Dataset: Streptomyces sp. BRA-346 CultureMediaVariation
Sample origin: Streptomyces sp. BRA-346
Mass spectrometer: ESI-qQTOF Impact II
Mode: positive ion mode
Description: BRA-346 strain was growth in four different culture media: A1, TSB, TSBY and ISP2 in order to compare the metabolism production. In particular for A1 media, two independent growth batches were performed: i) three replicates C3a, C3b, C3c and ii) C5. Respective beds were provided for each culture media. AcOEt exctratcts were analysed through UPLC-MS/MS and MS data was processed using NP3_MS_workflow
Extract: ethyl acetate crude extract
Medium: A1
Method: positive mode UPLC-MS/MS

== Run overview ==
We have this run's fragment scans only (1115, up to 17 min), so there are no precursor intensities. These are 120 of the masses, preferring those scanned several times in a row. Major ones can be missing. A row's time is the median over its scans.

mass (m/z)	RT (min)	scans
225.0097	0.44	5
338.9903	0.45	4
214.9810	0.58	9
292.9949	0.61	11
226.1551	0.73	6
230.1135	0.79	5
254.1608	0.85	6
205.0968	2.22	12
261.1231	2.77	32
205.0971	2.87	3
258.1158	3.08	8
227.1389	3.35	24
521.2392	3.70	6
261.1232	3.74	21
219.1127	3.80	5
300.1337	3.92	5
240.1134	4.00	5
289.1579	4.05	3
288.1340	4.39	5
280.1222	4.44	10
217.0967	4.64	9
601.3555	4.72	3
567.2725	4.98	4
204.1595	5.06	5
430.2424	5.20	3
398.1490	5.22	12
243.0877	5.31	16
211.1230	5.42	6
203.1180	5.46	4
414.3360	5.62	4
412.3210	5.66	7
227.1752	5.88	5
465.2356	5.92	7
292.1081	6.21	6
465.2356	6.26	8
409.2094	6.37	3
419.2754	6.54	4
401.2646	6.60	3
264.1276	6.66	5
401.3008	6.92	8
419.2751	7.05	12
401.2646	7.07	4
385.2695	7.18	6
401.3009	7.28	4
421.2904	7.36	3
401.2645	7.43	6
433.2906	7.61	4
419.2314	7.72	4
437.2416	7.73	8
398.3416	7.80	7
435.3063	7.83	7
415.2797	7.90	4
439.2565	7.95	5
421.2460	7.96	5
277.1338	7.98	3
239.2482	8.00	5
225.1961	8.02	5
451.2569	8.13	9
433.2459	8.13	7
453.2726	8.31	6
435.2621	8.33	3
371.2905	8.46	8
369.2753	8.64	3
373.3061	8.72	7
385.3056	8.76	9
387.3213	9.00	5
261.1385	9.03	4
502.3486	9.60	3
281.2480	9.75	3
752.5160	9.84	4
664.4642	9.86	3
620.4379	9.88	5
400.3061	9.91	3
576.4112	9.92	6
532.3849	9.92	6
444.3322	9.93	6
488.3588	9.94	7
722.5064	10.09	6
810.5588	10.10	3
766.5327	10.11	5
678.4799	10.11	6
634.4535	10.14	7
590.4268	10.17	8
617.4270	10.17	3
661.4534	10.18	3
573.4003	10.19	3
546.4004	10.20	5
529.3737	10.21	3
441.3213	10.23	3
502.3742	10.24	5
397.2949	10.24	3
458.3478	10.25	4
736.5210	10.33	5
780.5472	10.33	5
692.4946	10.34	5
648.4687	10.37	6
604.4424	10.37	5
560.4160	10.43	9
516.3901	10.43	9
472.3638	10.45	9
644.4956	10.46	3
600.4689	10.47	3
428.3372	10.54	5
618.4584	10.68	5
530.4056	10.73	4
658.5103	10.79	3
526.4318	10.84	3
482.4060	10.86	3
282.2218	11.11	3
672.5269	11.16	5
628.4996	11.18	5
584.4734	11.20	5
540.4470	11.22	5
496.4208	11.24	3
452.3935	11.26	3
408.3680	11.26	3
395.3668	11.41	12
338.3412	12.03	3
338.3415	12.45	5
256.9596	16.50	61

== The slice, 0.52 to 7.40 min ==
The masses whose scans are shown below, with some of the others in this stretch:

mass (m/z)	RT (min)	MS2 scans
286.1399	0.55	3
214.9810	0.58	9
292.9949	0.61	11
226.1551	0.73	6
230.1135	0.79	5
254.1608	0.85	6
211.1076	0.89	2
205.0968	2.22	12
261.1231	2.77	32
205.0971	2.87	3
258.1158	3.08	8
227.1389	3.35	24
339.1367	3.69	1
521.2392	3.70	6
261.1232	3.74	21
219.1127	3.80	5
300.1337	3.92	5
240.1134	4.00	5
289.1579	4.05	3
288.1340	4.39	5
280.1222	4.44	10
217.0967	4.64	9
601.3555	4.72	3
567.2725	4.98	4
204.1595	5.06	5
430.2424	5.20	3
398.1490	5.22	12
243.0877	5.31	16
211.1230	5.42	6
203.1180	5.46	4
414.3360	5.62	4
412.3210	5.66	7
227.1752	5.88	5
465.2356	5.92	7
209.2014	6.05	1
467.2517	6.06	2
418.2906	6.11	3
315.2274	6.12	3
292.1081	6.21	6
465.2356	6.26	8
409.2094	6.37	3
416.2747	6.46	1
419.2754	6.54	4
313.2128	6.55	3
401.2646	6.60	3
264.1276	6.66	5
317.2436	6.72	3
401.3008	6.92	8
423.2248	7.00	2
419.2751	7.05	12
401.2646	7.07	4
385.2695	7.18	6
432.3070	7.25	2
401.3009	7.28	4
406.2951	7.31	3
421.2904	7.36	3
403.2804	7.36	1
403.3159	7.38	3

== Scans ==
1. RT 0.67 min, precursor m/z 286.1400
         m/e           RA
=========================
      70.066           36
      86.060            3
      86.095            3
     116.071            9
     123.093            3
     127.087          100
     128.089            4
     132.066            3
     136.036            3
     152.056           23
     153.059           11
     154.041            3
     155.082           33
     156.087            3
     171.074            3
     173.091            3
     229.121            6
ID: Ion formula probably C12H20N3O5+. This spectrum alone may not be enough to confirm it.

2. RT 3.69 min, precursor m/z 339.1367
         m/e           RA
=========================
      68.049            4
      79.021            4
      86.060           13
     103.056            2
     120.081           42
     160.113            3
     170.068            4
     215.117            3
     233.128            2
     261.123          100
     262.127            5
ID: Tentative formulas, best first: C16H23N2O4S+, score 0.59. The first would be C16H22N2O4S as [M+H]+. Under C16H23N2O4S+: peaks explained: 261.123 C14H17N2O3+, 120.081 C8H10N+.

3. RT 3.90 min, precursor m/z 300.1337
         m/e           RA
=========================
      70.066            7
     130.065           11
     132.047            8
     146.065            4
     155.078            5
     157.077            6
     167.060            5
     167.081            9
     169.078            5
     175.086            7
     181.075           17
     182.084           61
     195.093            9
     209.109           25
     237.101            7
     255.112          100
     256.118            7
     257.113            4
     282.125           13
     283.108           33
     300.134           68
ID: Losses from the precursor: NH3 to 283.108, CH3NO to 255.112. C16H18N3O3+; most likely C16H17N3O3 as [M+H]+. No structure assigned.

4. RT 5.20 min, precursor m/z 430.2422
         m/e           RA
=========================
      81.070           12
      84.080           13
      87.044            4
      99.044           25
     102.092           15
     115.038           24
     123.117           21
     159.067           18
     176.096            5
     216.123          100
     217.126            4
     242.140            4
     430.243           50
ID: Likely COC(=O)CCC(=O)OCCN1C(C)(C)CC(OC(=O)CCC(=O)OC)CC1(C)C (C21H35NO8, [M+H]+). Likely class: Carboxylic acids and derivatives.
Possible structures for C21H35NO8 [M+H]+ (probability): COC(=O)CCC(=O)OCCN1C(C)(C)CC(OC(=O)CCC(=O)OC)CC1(C)C, p=0.78; not listed, p=0.22

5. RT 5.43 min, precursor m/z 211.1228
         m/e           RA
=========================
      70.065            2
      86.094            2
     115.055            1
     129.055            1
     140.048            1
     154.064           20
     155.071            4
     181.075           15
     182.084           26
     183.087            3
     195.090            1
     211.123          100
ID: Ion formula probably C14H15N2+. This spectrum alone may not be enough to confirm it.
Possible structures for C14H14N2 [M+H]+ (probability): 1-propyl-9H-pyrido[3,4-b]indole, CCCc1nccc2c1[nH]c1ccccc12, p=0.46; not listed, p=0.54

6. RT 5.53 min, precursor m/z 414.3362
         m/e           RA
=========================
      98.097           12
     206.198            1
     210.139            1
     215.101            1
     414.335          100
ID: Ion formula probably C27H44NO2+.
Possible structures for C27H43NO2 [M+H]+ (probability): Ziebeimine, CC1CCC2C(C)C3=C(CN2C1)C1CC2C(CC(O)C4CC(O)CCC42C)C1CC3, p=0.35; Veralkamine, CC1CCC(C(C)C2(C)C3=CCC4C(CC=C5CC(O)CCC54C)C3CC2O)NC1, p=0.10; not listed, p=0.55

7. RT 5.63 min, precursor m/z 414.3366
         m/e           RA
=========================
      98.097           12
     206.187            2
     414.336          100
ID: Ion formula probably C27H44NO2+. A better scan would help confirm this.
Possible structures for C27H43NO2 [M+H]+ (probability): Veralkamine, CC1CCC(C(C)C2(C)C3=CCC4C(CC=C5CC(O)CCC54C)C3CC2O)NC1, p=0.34; Ziebeimine, CC1CCC2C(C)C3=C(CN2C1)C1CC2C(CC(O)C4CC(O)CCC42C)C1CC3, p=0.15; CC1CCC2C(C)C3C(CC4C5CC=C6CC(O)CCC6(C)C5CCC43C)ON2C1, p=0.03; not listed, p=0.48

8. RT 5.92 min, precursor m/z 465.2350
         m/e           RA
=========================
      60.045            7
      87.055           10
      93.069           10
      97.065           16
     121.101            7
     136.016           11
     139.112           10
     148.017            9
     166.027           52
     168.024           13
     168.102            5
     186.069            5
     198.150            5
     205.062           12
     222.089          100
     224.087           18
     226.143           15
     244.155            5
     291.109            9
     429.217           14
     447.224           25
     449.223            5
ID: Losses from the precursor: H2O to 447.224. Fragments with one fitting formula: 139.112 C9H15O+, 97.065 C6H9O+, 93.069 C7H9+, 87.055 C3H7N2O+, 60.045 C2H6NO+.

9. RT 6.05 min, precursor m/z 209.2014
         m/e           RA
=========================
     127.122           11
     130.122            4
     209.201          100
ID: C13H25N2+; most likely C13H24N2 as [M+H]+. No structure assigned. A better scan would help confirm this.

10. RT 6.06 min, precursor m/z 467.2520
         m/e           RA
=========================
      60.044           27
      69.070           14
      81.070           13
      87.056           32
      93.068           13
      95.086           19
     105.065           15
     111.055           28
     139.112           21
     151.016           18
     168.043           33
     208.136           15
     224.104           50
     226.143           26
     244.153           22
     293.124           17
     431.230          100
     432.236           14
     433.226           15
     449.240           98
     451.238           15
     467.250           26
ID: Losses from the precursor: H2O to 449.240, 2 H2O to 431.230. Fragments with one fitting formula: 139.112 C9H15O+, 111.055 C5H7N2O+, 105.065 C3H9N2O2+, 87.056 C3H7N2O+, 60.044 C2H6NO+. Tentative formulas, best first: C25H36N2NaO5+, score 0.12.

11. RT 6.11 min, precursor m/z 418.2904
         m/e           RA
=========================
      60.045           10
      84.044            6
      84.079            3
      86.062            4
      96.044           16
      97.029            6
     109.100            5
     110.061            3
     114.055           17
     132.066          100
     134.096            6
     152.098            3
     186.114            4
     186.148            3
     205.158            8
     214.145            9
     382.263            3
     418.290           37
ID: Fragments with one fitting formula: 134.096 C9H12N+, 132.066 C5H10NO3+, 114.055 C5H8NO2+, 84.044 C4H6NO+, 60.045 C2H6NO+. Tentative formulas, best first: C20H40N3O6+, score 0.19.

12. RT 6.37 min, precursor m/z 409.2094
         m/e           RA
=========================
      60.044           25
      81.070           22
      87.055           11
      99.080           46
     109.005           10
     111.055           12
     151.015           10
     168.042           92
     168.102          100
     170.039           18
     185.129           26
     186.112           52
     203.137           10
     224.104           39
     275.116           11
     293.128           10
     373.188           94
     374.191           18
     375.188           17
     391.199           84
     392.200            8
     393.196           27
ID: Losses from the precursor: H2O to 391.199, 2 H2O to 373.188. Fragments with one fitting formula: 111.055 C5H7N2O+, 99.080 C6H11O+, 87.055 C3H7N2O+, 81.070 C6H9+, 60.044 C2H6NO+.

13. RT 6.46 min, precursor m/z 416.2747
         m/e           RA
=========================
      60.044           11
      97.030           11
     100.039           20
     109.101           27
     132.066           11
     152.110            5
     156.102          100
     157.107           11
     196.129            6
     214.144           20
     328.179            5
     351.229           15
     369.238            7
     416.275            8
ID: Fragments with one fitting formula: 156.102 C8H14NO2+, 132.066 C5H10NO3+, 109.101 C8H13+, 100.039 C4H6NO2+, 60.044 C2H6NO+. Tentative formulas, best first: C20H38N3O6+, score 0.24.

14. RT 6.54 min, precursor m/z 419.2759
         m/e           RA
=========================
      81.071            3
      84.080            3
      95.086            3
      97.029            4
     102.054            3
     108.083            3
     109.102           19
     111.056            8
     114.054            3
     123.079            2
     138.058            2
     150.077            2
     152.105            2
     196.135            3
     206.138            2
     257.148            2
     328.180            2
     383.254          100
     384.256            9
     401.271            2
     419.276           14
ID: Losses from the precursor: 2 H2O to 383.254. C20H39N2O7+; most likely C20H38N2O7 as [M+H]+. No structure assigned.

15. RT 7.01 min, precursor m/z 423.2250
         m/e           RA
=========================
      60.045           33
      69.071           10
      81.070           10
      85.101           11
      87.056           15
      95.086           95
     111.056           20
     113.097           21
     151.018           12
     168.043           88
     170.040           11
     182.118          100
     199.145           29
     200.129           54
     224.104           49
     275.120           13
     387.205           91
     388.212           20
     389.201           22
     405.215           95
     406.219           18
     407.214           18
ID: Losses from the precursor: H2O to 405.215, 2 H2O to 387.205. Fragments with one fitting formula: 111.056 C5H7N2O+, 95.086 C7H11+, 87.056 C3H7N2O+, 85.101 C6H13+, 60.045 C2H6NO+. Tentative formulas, best first: C23H32N2NaO4+, score 0.28.

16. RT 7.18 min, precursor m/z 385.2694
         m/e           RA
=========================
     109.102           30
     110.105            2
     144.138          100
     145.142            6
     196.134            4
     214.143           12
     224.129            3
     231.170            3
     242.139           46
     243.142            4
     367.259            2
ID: C20H37N2O5+; most likely C20H36N2O5 as [M+H]+. No structure assigned. Likely class: Carboxylic acids and derivatives.

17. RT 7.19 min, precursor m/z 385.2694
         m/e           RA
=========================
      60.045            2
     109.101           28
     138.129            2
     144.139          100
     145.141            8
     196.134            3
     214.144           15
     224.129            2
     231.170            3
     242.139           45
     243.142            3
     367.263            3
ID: Fragment formulas: 242.139 C12H20NO4+, 214.144 C11H20NO3+, 144.139 C8H18NO+, 109.101 C8H13+. C20H37N2O5+; most likely C20H36N2O5 as [M+H]+. No structure assigned. Likely class: Carboxylic acids and derivatives.

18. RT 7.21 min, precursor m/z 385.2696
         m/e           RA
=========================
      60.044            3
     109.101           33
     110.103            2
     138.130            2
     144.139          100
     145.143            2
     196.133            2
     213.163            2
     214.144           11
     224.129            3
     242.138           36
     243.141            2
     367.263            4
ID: C20H37N2O5+; most likely C20H36N2O5 as [M+H]+. No structure assigned. Likely class: Carboxylic acids and derivatives.

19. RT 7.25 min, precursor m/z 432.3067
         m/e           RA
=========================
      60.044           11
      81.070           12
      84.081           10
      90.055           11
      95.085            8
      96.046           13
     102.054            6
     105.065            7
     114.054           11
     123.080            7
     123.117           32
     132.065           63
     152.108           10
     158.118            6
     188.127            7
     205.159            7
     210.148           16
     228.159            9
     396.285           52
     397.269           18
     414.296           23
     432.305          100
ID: Losses from the precursor: H2O to 414.296, H2O + NH3 to 397.269, 2 H2O to 396.285. C21H42N3O6+; most likely C21H41N3O6 as [M+H]+. No structure assigned.

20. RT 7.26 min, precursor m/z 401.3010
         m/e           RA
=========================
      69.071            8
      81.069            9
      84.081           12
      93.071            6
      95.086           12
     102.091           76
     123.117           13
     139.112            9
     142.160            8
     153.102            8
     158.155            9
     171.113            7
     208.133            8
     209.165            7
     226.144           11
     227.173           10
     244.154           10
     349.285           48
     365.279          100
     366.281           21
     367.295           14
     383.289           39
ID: C21H41N2O5+; most likely C21H40N2O5 as [M+H]+. No structure assigned.

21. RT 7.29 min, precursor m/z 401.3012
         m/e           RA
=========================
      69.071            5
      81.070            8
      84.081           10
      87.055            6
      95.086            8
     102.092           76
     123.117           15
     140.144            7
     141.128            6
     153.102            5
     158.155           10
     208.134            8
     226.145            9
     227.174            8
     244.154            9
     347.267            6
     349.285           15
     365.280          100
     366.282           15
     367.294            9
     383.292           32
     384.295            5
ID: C21H41N2O5+; most likely C21H40N2O5 as [M+H]+. No structure assigned.

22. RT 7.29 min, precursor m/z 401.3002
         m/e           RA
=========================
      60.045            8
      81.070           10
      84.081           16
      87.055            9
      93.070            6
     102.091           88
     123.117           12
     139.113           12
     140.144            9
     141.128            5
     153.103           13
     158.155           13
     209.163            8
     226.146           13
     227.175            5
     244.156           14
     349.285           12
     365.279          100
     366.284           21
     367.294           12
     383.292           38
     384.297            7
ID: C21H41N2O5+; most likely C21H40N2O5 as [M+H]+. No structure assigned.

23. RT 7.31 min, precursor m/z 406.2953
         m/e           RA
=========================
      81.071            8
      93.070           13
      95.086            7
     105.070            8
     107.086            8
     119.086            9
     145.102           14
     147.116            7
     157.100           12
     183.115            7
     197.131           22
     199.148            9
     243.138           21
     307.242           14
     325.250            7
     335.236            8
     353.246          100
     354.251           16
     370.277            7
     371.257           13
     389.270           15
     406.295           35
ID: Composition C24H40NO4+; not identified further. Likely class: Steroids and steroid derivatives.

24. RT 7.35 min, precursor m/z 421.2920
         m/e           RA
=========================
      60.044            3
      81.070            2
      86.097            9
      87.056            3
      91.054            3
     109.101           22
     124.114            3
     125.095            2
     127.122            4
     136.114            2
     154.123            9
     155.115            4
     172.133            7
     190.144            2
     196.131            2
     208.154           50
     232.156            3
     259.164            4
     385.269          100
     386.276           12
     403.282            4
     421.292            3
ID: Assigned product ions: 385.269 C20H37N2O5+, 208.154 C9H22NO4+. C20H41N2O7+; most likely C20H40N2O7 as [M+H]+. No structure assigned. Likely class: Carboxylic acids and derivatives.

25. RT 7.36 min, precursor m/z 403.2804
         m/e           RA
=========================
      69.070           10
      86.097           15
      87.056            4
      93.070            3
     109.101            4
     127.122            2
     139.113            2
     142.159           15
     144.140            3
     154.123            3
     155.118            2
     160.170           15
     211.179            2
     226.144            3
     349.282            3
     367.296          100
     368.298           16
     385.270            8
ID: Ion formula probably C20H39N2O6+. This ion alone may not settle the call. Much of the strong signal is not assigned to this ion.

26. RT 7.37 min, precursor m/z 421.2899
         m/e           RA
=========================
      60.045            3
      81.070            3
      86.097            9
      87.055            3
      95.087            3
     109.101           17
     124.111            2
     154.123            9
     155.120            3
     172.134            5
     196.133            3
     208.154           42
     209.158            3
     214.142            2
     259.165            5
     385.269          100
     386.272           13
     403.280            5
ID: Fragments: 385.269 C20H37N2O5+, 208.154 C9H22NO4+. C20H41N2O7+; most likely C20H40N2O7 as [M+H]+. No structure assigned. Likely class: Carboxylic acids and derivatives.

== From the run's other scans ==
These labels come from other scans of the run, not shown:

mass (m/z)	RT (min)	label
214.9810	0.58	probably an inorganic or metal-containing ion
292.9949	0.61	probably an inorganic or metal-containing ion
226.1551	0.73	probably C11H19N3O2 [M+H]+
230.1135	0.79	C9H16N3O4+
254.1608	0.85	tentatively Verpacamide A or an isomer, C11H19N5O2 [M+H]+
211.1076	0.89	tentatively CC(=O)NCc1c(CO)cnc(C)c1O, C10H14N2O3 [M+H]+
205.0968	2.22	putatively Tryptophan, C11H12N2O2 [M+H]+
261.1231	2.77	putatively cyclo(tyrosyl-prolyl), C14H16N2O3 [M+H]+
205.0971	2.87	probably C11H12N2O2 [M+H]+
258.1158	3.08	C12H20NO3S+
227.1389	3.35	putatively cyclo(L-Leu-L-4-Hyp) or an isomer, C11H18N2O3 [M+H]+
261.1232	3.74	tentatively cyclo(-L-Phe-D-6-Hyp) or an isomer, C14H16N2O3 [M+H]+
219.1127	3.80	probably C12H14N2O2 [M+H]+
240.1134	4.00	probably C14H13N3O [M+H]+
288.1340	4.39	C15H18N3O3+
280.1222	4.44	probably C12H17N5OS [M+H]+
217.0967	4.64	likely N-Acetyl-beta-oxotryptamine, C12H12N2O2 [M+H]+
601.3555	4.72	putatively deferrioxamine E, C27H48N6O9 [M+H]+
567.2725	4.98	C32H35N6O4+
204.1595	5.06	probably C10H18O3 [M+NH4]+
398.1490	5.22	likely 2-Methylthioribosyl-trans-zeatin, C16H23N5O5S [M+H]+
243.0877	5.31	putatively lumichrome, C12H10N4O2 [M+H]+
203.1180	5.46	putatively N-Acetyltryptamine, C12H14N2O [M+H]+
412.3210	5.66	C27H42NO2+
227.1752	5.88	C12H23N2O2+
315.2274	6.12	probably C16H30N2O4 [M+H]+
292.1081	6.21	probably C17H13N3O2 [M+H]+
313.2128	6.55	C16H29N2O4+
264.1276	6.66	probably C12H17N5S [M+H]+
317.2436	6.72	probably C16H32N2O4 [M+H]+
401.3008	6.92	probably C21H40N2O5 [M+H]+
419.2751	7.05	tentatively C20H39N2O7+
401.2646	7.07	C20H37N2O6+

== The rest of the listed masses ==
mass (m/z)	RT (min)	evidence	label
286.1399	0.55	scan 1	tentatively C12H20N3O5+
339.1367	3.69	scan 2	unlabelled
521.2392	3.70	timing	probably [2M+H]+ of the molecule that gives 261.1232 (tentatively cyclo(-L-Phe-D-6-Hyp) or an isomer)
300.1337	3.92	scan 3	probably C16H17N3O3 [M+H]+
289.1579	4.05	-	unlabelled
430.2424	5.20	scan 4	likely COC(=O)CCC(=O)OCCN1C(C)(C)CC(OC(=O)CCC(=O)OC)CC1(C)C, C21H35NO8 [M+H]+, usually a lab contaminant
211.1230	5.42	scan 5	tentatively C14H15N2+
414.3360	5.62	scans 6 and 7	tentatively C27H44NO2+
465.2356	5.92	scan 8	unlabelled
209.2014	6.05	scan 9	probably C13H24N2 [M+H]+
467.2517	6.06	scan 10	unlabelled
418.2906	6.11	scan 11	unlabelled
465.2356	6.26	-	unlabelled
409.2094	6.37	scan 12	unlabelled
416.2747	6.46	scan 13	unlabelled
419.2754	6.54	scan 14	probably C20H38N2O7 [M+H]+
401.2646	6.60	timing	probably [M+H-H2O]+ of the molecule that gives 419.2754 (C20H38N2O7)
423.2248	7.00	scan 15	unlabelled
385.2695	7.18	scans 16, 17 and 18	probably C20H36N2O5 [M+H]+
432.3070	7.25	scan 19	probably C21H41N3O6 [M+H]+
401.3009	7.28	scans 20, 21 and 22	probably C21H40N2O5 [M+H]+
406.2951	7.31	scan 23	C24H40NO4+
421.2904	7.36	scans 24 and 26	probably C20H40N2O7 [M+H]+
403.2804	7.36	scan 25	tentatively C20H39N2O6+ (the spectrum may be mixed)
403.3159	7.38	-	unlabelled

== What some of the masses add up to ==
- At 3.74 min, 2 masses probably come from one molecule, tentatively cyclo(-L-Phe-D-6-Hyp) or an isomer (C14H16N2O3): 261.1232 [M+H]+ and 521.2392 [2M+H]+.
- At 6.54 min, 2 masses probably come from one molecule, C20H38N2O7: 419.2754 [M+H]+ and 401.2646 [M+H-H2O]+.